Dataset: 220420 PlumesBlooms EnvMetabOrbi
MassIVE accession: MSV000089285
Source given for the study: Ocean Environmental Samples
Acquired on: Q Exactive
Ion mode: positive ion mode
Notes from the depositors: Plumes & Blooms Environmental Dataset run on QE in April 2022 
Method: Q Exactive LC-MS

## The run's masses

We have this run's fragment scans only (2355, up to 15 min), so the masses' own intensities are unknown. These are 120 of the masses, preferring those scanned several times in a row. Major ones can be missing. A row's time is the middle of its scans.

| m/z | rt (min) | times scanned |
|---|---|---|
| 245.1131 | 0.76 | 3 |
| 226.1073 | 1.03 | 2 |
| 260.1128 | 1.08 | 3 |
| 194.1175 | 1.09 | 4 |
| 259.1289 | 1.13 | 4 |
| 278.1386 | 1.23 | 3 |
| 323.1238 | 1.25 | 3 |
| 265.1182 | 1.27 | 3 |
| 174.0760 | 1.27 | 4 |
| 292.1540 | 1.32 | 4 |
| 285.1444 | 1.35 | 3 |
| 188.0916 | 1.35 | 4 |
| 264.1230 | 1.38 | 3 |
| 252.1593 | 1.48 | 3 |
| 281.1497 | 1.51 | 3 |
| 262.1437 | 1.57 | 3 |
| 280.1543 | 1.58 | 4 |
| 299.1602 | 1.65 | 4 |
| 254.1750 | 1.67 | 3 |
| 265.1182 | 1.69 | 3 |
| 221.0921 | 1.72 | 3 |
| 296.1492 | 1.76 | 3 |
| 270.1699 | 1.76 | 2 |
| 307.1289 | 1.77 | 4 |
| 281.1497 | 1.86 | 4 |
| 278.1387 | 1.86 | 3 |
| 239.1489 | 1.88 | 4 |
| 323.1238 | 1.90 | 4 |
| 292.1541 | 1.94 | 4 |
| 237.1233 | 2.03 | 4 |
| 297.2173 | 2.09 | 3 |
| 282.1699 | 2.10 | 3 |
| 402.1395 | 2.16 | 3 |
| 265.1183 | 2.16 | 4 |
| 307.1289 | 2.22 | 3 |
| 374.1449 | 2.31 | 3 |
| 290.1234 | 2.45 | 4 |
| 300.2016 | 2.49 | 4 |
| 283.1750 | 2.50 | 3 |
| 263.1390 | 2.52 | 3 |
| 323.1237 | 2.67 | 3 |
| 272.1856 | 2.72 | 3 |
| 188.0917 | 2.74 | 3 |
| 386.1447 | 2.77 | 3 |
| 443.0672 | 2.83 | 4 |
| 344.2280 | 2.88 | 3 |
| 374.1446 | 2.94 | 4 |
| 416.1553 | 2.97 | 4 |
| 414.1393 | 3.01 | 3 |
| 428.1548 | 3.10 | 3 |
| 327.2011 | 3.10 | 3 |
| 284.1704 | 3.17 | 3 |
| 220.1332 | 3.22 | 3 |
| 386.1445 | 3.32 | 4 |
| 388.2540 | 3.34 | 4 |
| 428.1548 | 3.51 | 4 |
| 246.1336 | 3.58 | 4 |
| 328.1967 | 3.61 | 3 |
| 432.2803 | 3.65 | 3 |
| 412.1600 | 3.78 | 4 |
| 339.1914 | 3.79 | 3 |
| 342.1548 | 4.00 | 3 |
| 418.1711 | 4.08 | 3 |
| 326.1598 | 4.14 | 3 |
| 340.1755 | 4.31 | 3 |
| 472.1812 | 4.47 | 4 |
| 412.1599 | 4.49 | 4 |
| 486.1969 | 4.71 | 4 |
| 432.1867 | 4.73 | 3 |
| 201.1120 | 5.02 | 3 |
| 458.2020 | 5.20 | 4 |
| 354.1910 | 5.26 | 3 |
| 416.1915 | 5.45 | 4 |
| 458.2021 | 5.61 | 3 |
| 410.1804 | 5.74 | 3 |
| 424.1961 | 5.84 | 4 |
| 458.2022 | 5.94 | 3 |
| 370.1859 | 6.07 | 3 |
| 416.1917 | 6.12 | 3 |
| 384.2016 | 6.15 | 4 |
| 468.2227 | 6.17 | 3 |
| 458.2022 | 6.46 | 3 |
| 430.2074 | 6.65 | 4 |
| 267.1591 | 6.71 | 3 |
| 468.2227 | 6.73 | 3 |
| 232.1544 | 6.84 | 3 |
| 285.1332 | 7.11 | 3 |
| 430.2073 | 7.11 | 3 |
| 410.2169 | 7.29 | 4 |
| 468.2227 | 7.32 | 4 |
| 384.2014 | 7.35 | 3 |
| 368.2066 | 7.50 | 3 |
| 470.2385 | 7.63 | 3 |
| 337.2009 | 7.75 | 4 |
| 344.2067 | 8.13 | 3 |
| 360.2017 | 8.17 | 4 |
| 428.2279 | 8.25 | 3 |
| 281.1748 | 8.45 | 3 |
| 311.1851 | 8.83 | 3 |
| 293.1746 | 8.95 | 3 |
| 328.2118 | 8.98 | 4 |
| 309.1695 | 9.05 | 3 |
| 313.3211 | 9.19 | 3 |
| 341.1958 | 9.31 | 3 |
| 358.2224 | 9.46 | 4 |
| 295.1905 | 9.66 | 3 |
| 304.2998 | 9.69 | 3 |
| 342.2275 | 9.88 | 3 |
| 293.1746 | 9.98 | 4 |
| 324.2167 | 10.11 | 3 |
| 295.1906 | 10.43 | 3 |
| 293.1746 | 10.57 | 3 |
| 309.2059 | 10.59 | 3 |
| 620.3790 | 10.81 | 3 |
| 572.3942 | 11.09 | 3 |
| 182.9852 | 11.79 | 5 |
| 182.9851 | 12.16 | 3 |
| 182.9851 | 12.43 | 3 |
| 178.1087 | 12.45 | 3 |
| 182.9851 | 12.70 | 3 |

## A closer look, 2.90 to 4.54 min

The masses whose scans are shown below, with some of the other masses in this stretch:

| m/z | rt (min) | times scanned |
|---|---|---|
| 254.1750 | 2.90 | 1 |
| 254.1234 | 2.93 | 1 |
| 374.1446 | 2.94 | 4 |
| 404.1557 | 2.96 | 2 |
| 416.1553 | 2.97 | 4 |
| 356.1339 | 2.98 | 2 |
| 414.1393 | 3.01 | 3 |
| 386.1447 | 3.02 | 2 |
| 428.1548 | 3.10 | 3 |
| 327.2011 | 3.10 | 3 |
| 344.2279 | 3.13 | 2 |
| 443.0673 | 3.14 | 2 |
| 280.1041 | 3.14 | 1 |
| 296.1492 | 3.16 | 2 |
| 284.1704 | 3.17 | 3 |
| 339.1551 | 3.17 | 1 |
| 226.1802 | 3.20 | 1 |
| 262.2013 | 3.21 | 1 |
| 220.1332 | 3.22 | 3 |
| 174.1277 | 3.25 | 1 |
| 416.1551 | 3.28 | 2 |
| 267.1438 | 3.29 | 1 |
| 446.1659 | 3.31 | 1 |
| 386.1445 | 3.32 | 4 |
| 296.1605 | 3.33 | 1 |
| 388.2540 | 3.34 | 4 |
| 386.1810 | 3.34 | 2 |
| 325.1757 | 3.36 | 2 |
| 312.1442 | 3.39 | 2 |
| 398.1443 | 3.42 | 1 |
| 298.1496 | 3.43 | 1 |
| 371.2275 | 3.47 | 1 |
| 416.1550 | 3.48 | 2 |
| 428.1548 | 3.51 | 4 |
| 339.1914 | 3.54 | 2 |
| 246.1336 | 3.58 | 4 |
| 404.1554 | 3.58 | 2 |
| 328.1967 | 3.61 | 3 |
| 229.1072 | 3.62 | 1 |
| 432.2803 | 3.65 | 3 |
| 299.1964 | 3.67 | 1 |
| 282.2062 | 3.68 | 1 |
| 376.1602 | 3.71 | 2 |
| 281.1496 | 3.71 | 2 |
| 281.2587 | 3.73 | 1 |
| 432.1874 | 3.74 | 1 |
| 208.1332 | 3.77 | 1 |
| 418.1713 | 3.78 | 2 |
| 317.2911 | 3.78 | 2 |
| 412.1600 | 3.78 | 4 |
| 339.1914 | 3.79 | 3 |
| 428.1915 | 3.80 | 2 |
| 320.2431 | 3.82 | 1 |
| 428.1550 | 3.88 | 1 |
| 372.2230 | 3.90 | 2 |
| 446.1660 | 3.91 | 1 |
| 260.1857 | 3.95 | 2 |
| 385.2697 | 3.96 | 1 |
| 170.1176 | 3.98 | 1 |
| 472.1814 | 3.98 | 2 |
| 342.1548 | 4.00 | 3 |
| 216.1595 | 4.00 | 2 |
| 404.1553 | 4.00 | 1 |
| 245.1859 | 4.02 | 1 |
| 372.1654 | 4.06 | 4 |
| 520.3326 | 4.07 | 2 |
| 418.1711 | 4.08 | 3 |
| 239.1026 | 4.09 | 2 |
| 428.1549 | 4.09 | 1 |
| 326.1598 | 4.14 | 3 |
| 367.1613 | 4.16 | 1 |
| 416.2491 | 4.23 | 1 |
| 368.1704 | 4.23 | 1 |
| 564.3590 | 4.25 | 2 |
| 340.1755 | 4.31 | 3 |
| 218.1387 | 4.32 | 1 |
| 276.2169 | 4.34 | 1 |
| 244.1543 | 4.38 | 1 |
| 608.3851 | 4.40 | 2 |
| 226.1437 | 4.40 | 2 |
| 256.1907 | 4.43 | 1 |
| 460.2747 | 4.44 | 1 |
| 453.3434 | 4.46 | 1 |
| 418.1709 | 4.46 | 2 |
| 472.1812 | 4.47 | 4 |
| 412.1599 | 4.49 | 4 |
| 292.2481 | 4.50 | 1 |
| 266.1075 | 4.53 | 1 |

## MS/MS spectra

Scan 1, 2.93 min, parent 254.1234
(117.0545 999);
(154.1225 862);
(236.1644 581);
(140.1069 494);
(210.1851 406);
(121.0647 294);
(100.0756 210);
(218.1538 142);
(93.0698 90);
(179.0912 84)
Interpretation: Best ion formula, uncertain: C9H20NO7+. The call may need more than this one scan.
Peak formulas, by exact mass:
  93.0698 C7H9+
  117.0545 C5H9O3+
  121.0647 C8H9O+
  179.0912 C7H15O5+ loss of C2H5NO2

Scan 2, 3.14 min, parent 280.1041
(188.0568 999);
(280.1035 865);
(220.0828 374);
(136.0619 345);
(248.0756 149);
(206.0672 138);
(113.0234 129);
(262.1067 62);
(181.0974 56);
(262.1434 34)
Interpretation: Likely formula C11H13N5O4 ([M+H]+, ion C11H14N5O4+).
Peak formulas, by exact mass:
  113.0234 C5H5O3+
  136.0619 C5H6N5+
  181.0974 C9H13N2O2+ loss of C2HN3O2
  188.0568 C8H6N5O+ loss of C3H8O3
  206.0672 C8H8N5O2+ loss of C3H6O2
  220.0828 C9H10N5O2+ loss of C2H4O2
  280.1035 C11H14N5O4+ precursor
Ranked candidates for C11H13N5O4 [M+H]+:
  17% COC(=O)CC(Nc1ncnc2nc[nH]c12)C(=O)OC (in silico)
  83% not listed

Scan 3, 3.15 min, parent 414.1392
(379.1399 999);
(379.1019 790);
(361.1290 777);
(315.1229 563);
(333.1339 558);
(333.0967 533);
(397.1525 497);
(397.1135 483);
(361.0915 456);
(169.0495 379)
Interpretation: Likely formula C18H20O10 ([M+NH4]+, ion C18H24NO10+).
Peak formulas, by exact mass:
  169.0495 C8H9O4+
  333.0967 C17H17O7+
  361.0915 C18H17O8+ loss of 2 H2O + NH3
  379.1019 C18H19O9+ loss of H2O + NH3
  397.1135 C18H21O10+ loss of NH3

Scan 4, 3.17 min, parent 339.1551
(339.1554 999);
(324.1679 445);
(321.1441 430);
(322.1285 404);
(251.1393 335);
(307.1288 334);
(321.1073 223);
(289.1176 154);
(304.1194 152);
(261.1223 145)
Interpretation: Ion formula C16H23N2O6+; adduct and structure open.
Peak formulas, by exact mass:
  251.1393 C13H19N2O3+ loss of C3H4O3
  289.1176 C15H17N2O4+
  307.1288 C15H19N2O5+ loss of CH4O
  321.1441 C16H21N2O5+ loss of H2O
  322.1285 C16H20NO6+ loss of NH3
  339.1554 C16H23N2O6+ precursor

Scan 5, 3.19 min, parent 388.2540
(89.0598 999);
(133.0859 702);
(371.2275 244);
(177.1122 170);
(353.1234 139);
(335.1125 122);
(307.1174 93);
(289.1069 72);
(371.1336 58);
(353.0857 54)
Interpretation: [M+NH4]+ of C16H34O9, probably Octaethylene glycol, OCCOCCOCCOCCOCCOCCOCCOCCO. Class: Organooxygen compounds.
Peak formulas, by exact mass:
  89.0598 C4H9O2+ (*CCOCCO)
  133.0859 C6H13O3+ (*CCOCCOCCO)
  177.1122 C8H17O4+ (*CCOCCOCCOCCO)
  371.2275 C16H35O9+ loss of NH3
Ranked candidates for C16H34O9 [M+NH4]+:
  87% Octaethylene glycol, OCCOCCOCCOCCOCCOCCOCCOCCO
  13% not listed

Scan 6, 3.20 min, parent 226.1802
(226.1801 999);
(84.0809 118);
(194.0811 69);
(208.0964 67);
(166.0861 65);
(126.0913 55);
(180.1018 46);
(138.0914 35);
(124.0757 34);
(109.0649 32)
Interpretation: Best ion formula, uncertain: C13H24NO2+. The call may need more than this one scan.

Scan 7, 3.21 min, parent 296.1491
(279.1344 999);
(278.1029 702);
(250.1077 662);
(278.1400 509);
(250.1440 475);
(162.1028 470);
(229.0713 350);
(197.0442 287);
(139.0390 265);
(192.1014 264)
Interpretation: Precursor loses CH2O2 to 250.1440, C2H6O to 250.1077. Low-mass fragments fit 162.1028 C9H12N3+, 139.0390 C7H7O3+.

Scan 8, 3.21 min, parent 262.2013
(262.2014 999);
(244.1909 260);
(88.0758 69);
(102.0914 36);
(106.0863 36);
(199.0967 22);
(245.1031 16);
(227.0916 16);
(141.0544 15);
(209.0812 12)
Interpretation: Best ion formula, uncertain: C13H28NO4+.
Peak formulas, by exact mass:
  141.0544 C7H9O3+
  244.1909 C13H26NO3+ loss of H2O
  262.2014 C13H28NO4+ precursor

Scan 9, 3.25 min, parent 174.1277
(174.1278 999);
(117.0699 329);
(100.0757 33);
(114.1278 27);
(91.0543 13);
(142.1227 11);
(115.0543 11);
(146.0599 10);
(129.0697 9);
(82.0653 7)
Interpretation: Ion formula C12H16N+; adduct and structure open.
Peak formulas, by exact mass:
  117.0699 C9H9+ loss of C3H7N
  174.1278 C12H16N+ precursor

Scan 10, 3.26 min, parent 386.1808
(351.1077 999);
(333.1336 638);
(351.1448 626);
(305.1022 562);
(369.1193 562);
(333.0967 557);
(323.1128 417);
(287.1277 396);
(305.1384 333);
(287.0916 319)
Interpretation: Likely formula C18H24O8 ([M+NH4]+, ion C18H28NO8+).
Peak formulas, by exact mass:
  287.0916 C16H15O5+
  287.1277 C17H19O4+
  305.1022 C16H17O6+
  305.1384 C17H21O5+
  323.1128 C16H19O7+
  333.1336 C18H21O6+ loss of 2 H2O + NH3
  351.1448 C18H23O7+ loss of H2O + NH3

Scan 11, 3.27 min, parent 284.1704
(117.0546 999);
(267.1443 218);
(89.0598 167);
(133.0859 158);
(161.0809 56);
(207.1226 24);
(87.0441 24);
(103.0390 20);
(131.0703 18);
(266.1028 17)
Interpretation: [M+NH4]+ of C11H22O7; best candidate, uncertain: COC(=O)COCCOCCOCCOCCO. Class: Carboxylic acids and derivatives.
Peak formulas, by exact mass:
  89.0598 C4H9O2+
  117.0546 C5H9O3+
  133.0859 C6H13O3+
  267.1443 C11H23O7+ loss of NH3
Ranked candidates for C11H22O7 [M+NH4]+:
  69% COC(=O)COCCOCCOCCOCCO
  31% not listed

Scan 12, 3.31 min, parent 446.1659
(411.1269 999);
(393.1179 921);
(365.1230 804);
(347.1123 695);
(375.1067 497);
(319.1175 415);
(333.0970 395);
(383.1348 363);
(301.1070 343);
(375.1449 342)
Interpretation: Likely formula C19H24O11 ([M+NH4]+, ion C19H28NO11+).
Peak formulas, by exact mass:
  301.1070 C17H17O5+
  319.1175 C17H19O6+
  333.0970 C17H17O7+
  347.1123 C18H19O7+
  365.1230 C18H21O8+
  375.1067 C19H19O8+
  383.1348 C18H23O9+ loss of CH5NO2
  393.1179 C19H21O9+ loss of 2 H2O + NH3

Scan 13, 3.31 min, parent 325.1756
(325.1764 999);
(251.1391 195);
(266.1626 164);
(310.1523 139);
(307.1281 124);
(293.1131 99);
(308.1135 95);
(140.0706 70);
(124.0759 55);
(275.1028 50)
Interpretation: Probably not a sample metabolite as such: calcium adduct ion, CaC10H29N4O5+.

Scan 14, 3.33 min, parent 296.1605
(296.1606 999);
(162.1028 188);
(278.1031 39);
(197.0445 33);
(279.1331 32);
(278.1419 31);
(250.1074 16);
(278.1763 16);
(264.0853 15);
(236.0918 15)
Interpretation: Best ion formula, uncertain: C14H22N3O4+. Another ion of the same compound would help confirm this.
Peak formulas, by exact mass:
  162.1028 C9H12N3+
  236.0918 C12H14NO4+ loss of C2H8N2
  250.1074 C13H16NO4+ loss of CH6N2
  279.1331 C14H19N2O4+ loss of NH3
  296.1606 C14H22N3O4+ precursor

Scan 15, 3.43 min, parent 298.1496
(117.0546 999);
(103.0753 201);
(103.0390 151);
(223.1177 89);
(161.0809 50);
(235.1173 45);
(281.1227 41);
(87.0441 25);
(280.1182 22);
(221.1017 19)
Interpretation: Ion formula C11H24NO8+; adduct and structure open.
Peak formulas, by exact mass:
  103.0390 C4H7O3+
  103.0753 C5H11O2+
  117.0546 C5H9O3+
  161.0809 C7H13O4+
  223.1177 C9H19O6+ loss of C2H5NO2
  235.1173 C10H19O6+ loss of CH5NO2
  281.1227 C11H21O8+ loss of NH3

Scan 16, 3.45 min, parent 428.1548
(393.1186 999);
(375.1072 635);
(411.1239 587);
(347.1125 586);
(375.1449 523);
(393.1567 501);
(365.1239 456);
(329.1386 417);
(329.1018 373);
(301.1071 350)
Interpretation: Likely formula C19H22O10 ([M+NH4]+, ion C19H26NO10+).
Peak formulas, by exact mass:
  301.1071 C17H17O5+
  329.1018 C18H17O6+
  347.1125 C18H19O7+
  365.1239 C18H21O8+ loss of CH5NO2
  375.1072 C19H19O8+ loss of 2 H2O + NH3
  393.1186 C19H21O9+ loss of H2O + NH3

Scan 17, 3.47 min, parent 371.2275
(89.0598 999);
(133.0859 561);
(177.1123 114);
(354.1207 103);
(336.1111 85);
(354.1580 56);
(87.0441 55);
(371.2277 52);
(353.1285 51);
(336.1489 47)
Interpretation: [M+H]+ of C16H34O9; best candidate, uncertain: Octaethylene glycol, OCCOCCOCCOCCOCCOCCOCCOCCO.
Peak formulas, by exact mass:
  87.0441 C4H7O2+
  89.0598 C4H9O2+
  133.0859 C6H13O3+
  177.1123 C8H17O4+
  371.2277 C16H35O9+ precursor
Ranked candidates for C16H34O9 [M+H]+:
  65% Octaethylene glycol, OCCOCCOCCOCCOCCOCCOCCOCCO
  35% not listed

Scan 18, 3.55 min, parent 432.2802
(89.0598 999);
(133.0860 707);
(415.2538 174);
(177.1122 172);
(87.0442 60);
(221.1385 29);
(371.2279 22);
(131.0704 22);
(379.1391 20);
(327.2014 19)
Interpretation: [M+NH4]+ of C18H38O10, probably Nonaethylene glycol, OCCOCCOCCOCCOCCOCCOCCOCCOCCO.
Peak formulas, by exact mass:
  87.0442 C4H7O2+
  89.0598 C4H9O2+ (*CCOCCO)
  133.0860 C6H13O3+ (*CCOCCOCCO)
  177.1122 C8H17O4+ (*CCOCCOCCOCCO)
  415.2538 C18H39O10+ loss of NH3
Ranked candidates for C18H38O10 [M+NH4]+:
  88% Nonaethylene glycol, OCCOCCOCCOCCOCCOCCOCCOCCOCCO
  12% not listed

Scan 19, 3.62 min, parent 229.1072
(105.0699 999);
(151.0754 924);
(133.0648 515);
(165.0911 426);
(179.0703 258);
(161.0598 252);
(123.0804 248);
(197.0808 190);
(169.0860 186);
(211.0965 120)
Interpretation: Ion formula C11H17O5+; adduct and structure open.
Peak formulas, by exact mass:
  105.0699 C8H9+
  123.0804 C8H11O+
  133.0648 C9H9O+
  151.0754 C9H11O2+ loss of C2H6O3
  161.0598 C10H9O2+
  165.0911 C10H13O2+ loss of CH2O2 + H2O
  169.0860 C9H13O3+ loss of C2H4O2
  179.0703 C10H11O3+
  197.0808 C10H13O4+ loss of CH4O
  211.0965 C11H15O4+ loss of H2O

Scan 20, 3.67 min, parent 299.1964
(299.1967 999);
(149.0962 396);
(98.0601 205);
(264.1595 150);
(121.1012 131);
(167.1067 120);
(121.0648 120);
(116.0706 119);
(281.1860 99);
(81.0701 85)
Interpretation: Best ion formula, uncertain: C15H27N2O4+. Another ion of the same compound would help confirm this.
Peak formulas, by exact mass:
  81.0701 C6H9+
  98.0601 C5H8NO+
  116.0706 C5H10NO2+
  121.0648 C8H9O+
  121.1012 C9H13+
  149.0962 C10H13O+
  167.1067 C10H15O2+
  264.1595 C15H22NO3+ loss of H2O + NH3
  281.1860 C15H25N2O3+ loss of H2O
  299.1967 C15H27N2O4+ precursor

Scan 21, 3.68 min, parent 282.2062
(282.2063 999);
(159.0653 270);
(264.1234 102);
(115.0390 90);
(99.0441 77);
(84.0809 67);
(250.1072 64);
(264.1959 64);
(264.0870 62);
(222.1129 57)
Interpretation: Best ion formula, uncertain: C16H28NO3+. A better scan would help confirm this.

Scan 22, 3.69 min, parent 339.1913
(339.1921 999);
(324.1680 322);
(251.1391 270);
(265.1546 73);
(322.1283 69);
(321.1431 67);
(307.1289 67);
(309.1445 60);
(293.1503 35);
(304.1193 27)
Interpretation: Best ion formula, uncertain: C17H27N2O5+. A better scan would help confirm this.
Peak formulas, by exact mass:
  251.1391 C13H19N2O3+ loss of C4H8O2
  265.1546 C14H21N2O3+ loss of C3H6O2
  293.1503 C15H21N2O4+ loss of C2H6O
  309.1445 C15H21N2O5+ loss of C2H6
  324.1680 C16H24N2O5+•
  339.1921 C17H27N2O5+ precursor

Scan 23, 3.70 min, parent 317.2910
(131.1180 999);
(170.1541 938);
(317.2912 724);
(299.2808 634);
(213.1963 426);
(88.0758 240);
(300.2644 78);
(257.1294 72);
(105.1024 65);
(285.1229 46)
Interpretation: Likely formula C16H36N4O2 ([M+H]+, ion C16H37N4O2+).
Peak formulas, by exact mass:
  88.0758 C4H10NO+
  105.1024 C4H13N2O+
  131.1180 C6H15N2O+
  170.1541 C10H20NO+
  213.1963 C12H25N2O+
  299.2808 C16H35N4O+ loss of H2O
  300.2644 C16H34N3O2+ loss of NH3
  317.2912 C16H37N4O2+ precursor

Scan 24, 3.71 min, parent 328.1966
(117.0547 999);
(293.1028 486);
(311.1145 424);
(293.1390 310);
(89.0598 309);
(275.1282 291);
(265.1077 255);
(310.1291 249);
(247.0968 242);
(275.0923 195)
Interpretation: Likely formula C13H26O8 ([M+NH4]+, ion C13H30NO8+).

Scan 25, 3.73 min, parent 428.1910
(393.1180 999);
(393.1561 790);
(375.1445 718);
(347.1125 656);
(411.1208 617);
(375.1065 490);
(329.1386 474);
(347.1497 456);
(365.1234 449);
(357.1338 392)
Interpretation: Likely formula C20H26O9 ([M+NH4]+, ion C20H30NO9+).
Peak formulas, by exact mass:
  329.1386 C19H21O5+
  347.1125 C18H19O7+
  347.1497 C19H23O6+
  357.1338 C20H21O6+
  365.1234 C18H21O8+
  375.1445 C20H23O7+ loss of 2 H2O + NH3

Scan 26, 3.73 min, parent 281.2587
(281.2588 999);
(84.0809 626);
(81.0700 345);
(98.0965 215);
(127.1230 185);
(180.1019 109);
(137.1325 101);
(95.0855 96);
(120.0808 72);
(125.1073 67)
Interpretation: Ion formula C17H33N2O+; adduct and structure open.
Peak formulas, by exact mass:
  81.0700 C6H9+
  84.0809 C5H10N+
  95.0855 C7H11+
  98.0965 C6H12N+
  120.0808 C8H10N+
  125.1073 C7H13N2+
  127.1230 C7H15N2+
  137.1325 C10H17+
  281.2588 C17H33N2O+ precursor

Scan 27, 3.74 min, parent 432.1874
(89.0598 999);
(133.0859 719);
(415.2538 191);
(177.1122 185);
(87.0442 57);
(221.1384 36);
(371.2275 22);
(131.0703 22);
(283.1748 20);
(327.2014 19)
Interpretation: Best ion formula, uncertain: C19H30NO10+.
Peak formulas, by exact mass:
  87.0442 C4H7O2+
  89.0598 C4H9O2+
  133.0859 C6H13O3+
  177.1122 C8H17O4+

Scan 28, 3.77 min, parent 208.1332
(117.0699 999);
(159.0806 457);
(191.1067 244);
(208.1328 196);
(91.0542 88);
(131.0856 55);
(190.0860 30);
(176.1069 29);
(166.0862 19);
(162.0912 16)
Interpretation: Ion formula C12H18NO2+; adduct and structure open.
Peak formulas, by exact mass:
  91.0542 C7H7+
  117.0699 C9H9+ loss of C3H9NO2
  131.0856 C10H11+ loss of C2H7NO2
  159.0806 C11H11O+
  191.1067 C12H15O2+ loss of NH3
  208.1328 C12H18NO2+ precursor

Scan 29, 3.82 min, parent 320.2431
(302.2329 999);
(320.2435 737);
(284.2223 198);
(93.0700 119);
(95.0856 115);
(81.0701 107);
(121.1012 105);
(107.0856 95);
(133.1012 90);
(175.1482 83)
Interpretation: Likely formula C16H33NO5 ([M+H]+, ion C16H34NO5+).
Peak formulas, by exact mass:
  81.0701 C6H9+
  93.0700 C7H9+
  95.0856 C7H11+
  107.0856 C8H11+
  121.1012 C9H13+
  133.1012 C10H13+
  175.1482 C13H19+
  284.2223 C16H30NO3+ loss of 2 H2O
  302.2329 C16H32NO4+ loss of H2O
  320.2435 C16H34NO5+ precursor

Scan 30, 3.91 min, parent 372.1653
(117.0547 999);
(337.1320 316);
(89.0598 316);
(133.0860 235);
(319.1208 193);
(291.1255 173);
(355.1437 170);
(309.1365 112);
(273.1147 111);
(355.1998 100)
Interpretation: Likely formula C17H22O8 ([M+NH4]+, ion C17H26NO8+). A better scan would help confirm this.
Peak formulas, by exact mass:
  89.0598 C4H9O2+
  117.0547 C5H9O3+
  133.0860 C6H13O3+

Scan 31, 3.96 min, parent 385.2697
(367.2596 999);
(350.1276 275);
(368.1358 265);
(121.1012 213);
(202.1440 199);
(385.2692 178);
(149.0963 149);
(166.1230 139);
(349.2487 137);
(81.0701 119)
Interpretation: Best ion formula, uncertain: C20H37N2O5+.
Peak formulas, by exact mass:
  81.0701 C6H9+
  121.1012 C9H13+
  149.0963 C10H13O+
  166.1230 C10H16NO+
  202.1440 C10H20NO3+
  349.2487 C20H33N2O3+ loss of 2 H2O
  367.2596 C20H35N2O4+ loss of H2O
  385.2692 C20H37N2O5+ precursor

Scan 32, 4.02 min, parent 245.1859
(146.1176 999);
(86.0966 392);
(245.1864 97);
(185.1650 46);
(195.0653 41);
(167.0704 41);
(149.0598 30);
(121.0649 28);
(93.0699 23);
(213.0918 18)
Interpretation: Likely formula C12H24N2O3 ([M+H]+, ion C12H25N2O3+). Class: Carboxylic acids and derivatives.
Peak formulas, by exact mass:
  86.0966 C5H12N+
  146.1176 C7H16NO2+ loss of C5H9NO
  185.1650 C10H21N2O+ loss of C2H4O2
  245.1864 C12H25N2O3+ precursor
Ranked candidates for C12H24N2O3 [M+H]+:
  12% COC(=O)C(CC(C)C)NC(=O)C(N)C(C)C
  88% not listed

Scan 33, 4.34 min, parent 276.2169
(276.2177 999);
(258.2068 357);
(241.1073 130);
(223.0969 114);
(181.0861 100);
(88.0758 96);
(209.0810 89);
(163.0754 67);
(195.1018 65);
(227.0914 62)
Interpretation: Best ion formula, uncertain: C14H30NO4+.

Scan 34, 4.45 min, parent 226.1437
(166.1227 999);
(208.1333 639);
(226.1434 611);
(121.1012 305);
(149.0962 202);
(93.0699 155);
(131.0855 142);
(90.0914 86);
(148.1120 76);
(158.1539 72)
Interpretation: Ion formula C12H20NO3+; adduct and structure open.
Peak formulas, by exact mass:
  90.0914 C4H12NO+
  93.0699 C7H9+
  121.1012 C9H13+
  131.0855 C10H11+
  148.1120 C10H14N+ loss of C2H6O3
  149.0962 C10H13O+ loss of C2H7NO2
  166.1227 C10H16NO+ loss of C2H4O2
  208.1333 C12H18NO2+ loss of H2O
  226.1434 C12H20NO3+ precursor

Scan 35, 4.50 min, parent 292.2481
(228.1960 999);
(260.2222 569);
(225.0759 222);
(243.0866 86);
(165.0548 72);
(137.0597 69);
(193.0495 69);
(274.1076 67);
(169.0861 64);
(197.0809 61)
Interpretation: Best ion formula, uncertain: C15H34NO4+.
Peak formulas, by exact mass:
  228.1960 C13H26NO2+
  260.2222 C14H30NO3+ loss of CH4O

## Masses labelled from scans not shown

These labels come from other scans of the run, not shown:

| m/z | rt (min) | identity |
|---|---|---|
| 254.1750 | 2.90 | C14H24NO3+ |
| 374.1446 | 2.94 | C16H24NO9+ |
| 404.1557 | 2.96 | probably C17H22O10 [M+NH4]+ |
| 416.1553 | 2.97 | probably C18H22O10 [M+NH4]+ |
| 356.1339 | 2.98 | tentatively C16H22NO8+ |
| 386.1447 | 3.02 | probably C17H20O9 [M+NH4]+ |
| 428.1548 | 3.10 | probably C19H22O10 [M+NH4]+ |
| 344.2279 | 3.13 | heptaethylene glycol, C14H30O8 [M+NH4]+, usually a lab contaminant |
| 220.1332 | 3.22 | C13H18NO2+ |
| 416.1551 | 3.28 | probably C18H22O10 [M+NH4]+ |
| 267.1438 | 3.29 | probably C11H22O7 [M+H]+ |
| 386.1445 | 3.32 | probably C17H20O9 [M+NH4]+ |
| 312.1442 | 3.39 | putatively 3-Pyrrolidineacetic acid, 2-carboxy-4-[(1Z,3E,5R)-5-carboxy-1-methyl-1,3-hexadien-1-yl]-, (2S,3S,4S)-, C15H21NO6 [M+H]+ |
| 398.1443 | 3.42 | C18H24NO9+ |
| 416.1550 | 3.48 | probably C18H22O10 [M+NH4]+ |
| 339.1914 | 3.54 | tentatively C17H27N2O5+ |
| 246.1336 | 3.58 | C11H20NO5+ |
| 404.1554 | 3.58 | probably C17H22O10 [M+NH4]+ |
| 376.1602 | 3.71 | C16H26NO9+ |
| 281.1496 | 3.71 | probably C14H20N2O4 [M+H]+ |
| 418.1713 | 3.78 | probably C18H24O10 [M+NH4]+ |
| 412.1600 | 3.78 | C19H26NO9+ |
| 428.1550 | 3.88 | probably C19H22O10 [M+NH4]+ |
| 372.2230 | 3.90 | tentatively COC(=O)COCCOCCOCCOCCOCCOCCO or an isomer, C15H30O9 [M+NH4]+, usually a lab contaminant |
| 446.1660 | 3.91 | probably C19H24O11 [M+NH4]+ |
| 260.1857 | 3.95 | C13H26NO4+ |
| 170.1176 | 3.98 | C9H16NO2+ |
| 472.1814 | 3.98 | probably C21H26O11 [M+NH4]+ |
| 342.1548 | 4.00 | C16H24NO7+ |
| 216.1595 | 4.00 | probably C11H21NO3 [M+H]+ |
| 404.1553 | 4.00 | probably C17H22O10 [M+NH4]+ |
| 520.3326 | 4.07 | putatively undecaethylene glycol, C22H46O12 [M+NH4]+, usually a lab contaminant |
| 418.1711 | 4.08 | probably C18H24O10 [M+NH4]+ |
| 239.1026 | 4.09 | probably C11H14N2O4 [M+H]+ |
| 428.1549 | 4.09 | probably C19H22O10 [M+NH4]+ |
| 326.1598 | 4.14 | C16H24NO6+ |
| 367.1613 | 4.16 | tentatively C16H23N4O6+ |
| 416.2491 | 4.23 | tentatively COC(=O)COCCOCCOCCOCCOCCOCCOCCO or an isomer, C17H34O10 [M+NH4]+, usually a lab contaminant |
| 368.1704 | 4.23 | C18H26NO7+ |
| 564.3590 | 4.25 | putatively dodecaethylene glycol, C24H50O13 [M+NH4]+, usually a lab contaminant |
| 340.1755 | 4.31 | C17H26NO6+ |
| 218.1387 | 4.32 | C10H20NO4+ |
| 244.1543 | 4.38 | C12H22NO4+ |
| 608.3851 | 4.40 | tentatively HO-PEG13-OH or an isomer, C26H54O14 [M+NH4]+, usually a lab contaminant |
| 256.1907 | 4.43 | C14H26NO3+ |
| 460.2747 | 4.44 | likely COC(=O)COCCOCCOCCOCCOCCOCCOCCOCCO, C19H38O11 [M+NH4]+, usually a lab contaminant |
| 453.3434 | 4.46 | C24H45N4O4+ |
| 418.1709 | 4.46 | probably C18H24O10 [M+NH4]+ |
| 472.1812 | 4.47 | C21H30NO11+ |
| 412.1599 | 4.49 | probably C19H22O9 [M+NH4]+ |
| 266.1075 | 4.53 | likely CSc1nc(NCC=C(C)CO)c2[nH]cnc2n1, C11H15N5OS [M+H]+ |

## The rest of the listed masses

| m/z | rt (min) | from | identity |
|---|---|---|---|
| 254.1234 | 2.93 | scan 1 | tentatively C9H20NO7+ |
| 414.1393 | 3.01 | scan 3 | probably C18H20O10 [M+NH4]+ |
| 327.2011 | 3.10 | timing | probably [M+H]+ of the molecule that gives 344.2279 (heptaethylene glycol), usually a lab contaminant |
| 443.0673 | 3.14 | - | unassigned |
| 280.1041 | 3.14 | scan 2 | probably C11H13N5O4 [M+H]+ |
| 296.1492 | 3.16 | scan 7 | unassigned |
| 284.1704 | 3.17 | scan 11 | tentatively COC(=O)COCCOCCOCCOCCO, C11H22O7 [M+NH4]+, usually a lab contaminant |
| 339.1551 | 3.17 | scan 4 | C16H23N2O6+ |
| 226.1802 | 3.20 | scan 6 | tentatively C13H24NO2+ |
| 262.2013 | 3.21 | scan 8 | tentatively C13H28NO4+ |
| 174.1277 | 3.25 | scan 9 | C12H16N+ |
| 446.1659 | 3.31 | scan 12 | probably C19H24O11 [M+NH4]+ |
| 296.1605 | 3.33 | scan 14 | tentatively C14H22N3O4+ |
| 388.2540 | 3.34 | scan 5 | likely Octaethylene glycol, C16H34O9 [M+NH4]+, usually a lab contaminant |
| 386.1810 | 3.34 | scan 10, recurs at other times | probably C18H24O8 [M+NH4]+ (perhaps background, or a peak's tail) |
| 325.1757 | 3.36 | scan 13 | probably a calcium adduct ion |
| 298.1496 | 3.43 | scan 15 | C11H24NO8+ |
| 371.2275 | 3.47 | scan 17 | tentatively Octaethylene glycol, C16H34O9 [M+H]+, usually a lab contaminant |
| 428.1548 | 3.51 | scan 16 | probably C19H22O10 [M+NH4]+ |
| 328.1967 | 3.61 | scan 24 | probably C13H26O8 [M+NH4]+, in a PEG-type series, so probably a contaminant |
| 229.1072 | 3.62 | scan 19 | C11H17O5+ |
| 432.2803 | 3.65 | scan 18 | likely Nonaethylene glycol, C18H38O10 [M+NH4]+, usually a lab contaminant |
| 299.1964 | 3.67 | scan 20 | tentatively C15H27N2O4+ |
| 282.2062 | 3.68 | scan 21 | tentatively C16H28NO3+ |
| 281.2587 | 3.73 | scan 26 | C17H33N2O+ |
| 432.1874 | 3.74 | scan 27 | tentatively C19H30NO10+ |
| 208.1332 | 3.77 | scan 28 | C12H18NO2+ |
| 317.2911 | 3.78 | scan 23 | probably C16H36N4O2 [M+H]+ |
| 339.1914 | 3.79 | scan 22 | tentatively C17H27N2O5+ |
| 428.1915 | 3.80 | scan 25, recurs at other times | probably C20H26O9 [M+NH4]+ (perhaps background, or a peak's tail) |
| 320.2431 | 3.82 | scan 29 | probably C16H33NO5 [M+H]+ |
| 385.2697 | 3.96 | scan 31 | tentatively C20H37N2O5+ |
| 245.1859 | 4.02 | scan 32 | probably C12H24N2O3 [M+H]+ |
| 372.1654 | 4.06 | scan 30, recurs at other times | probably C17H22O8 [M+NH4]+ (perhaps background, or a peak's tail) |
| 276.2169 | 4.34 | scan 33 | tentatively C14H30NO4+ |
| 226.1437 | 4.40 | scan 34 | C12H20NO3+ |
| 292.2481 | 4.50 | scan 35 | tentatively C15H34NO4+ |

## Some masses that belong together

- At 3.13 min, 2 masses probably come from one molecule, heptaethylene glycol (C14H30O8), usually a lab contaminant: 344.2279 [M+NH4]+ and 327.2011 [M+H]+.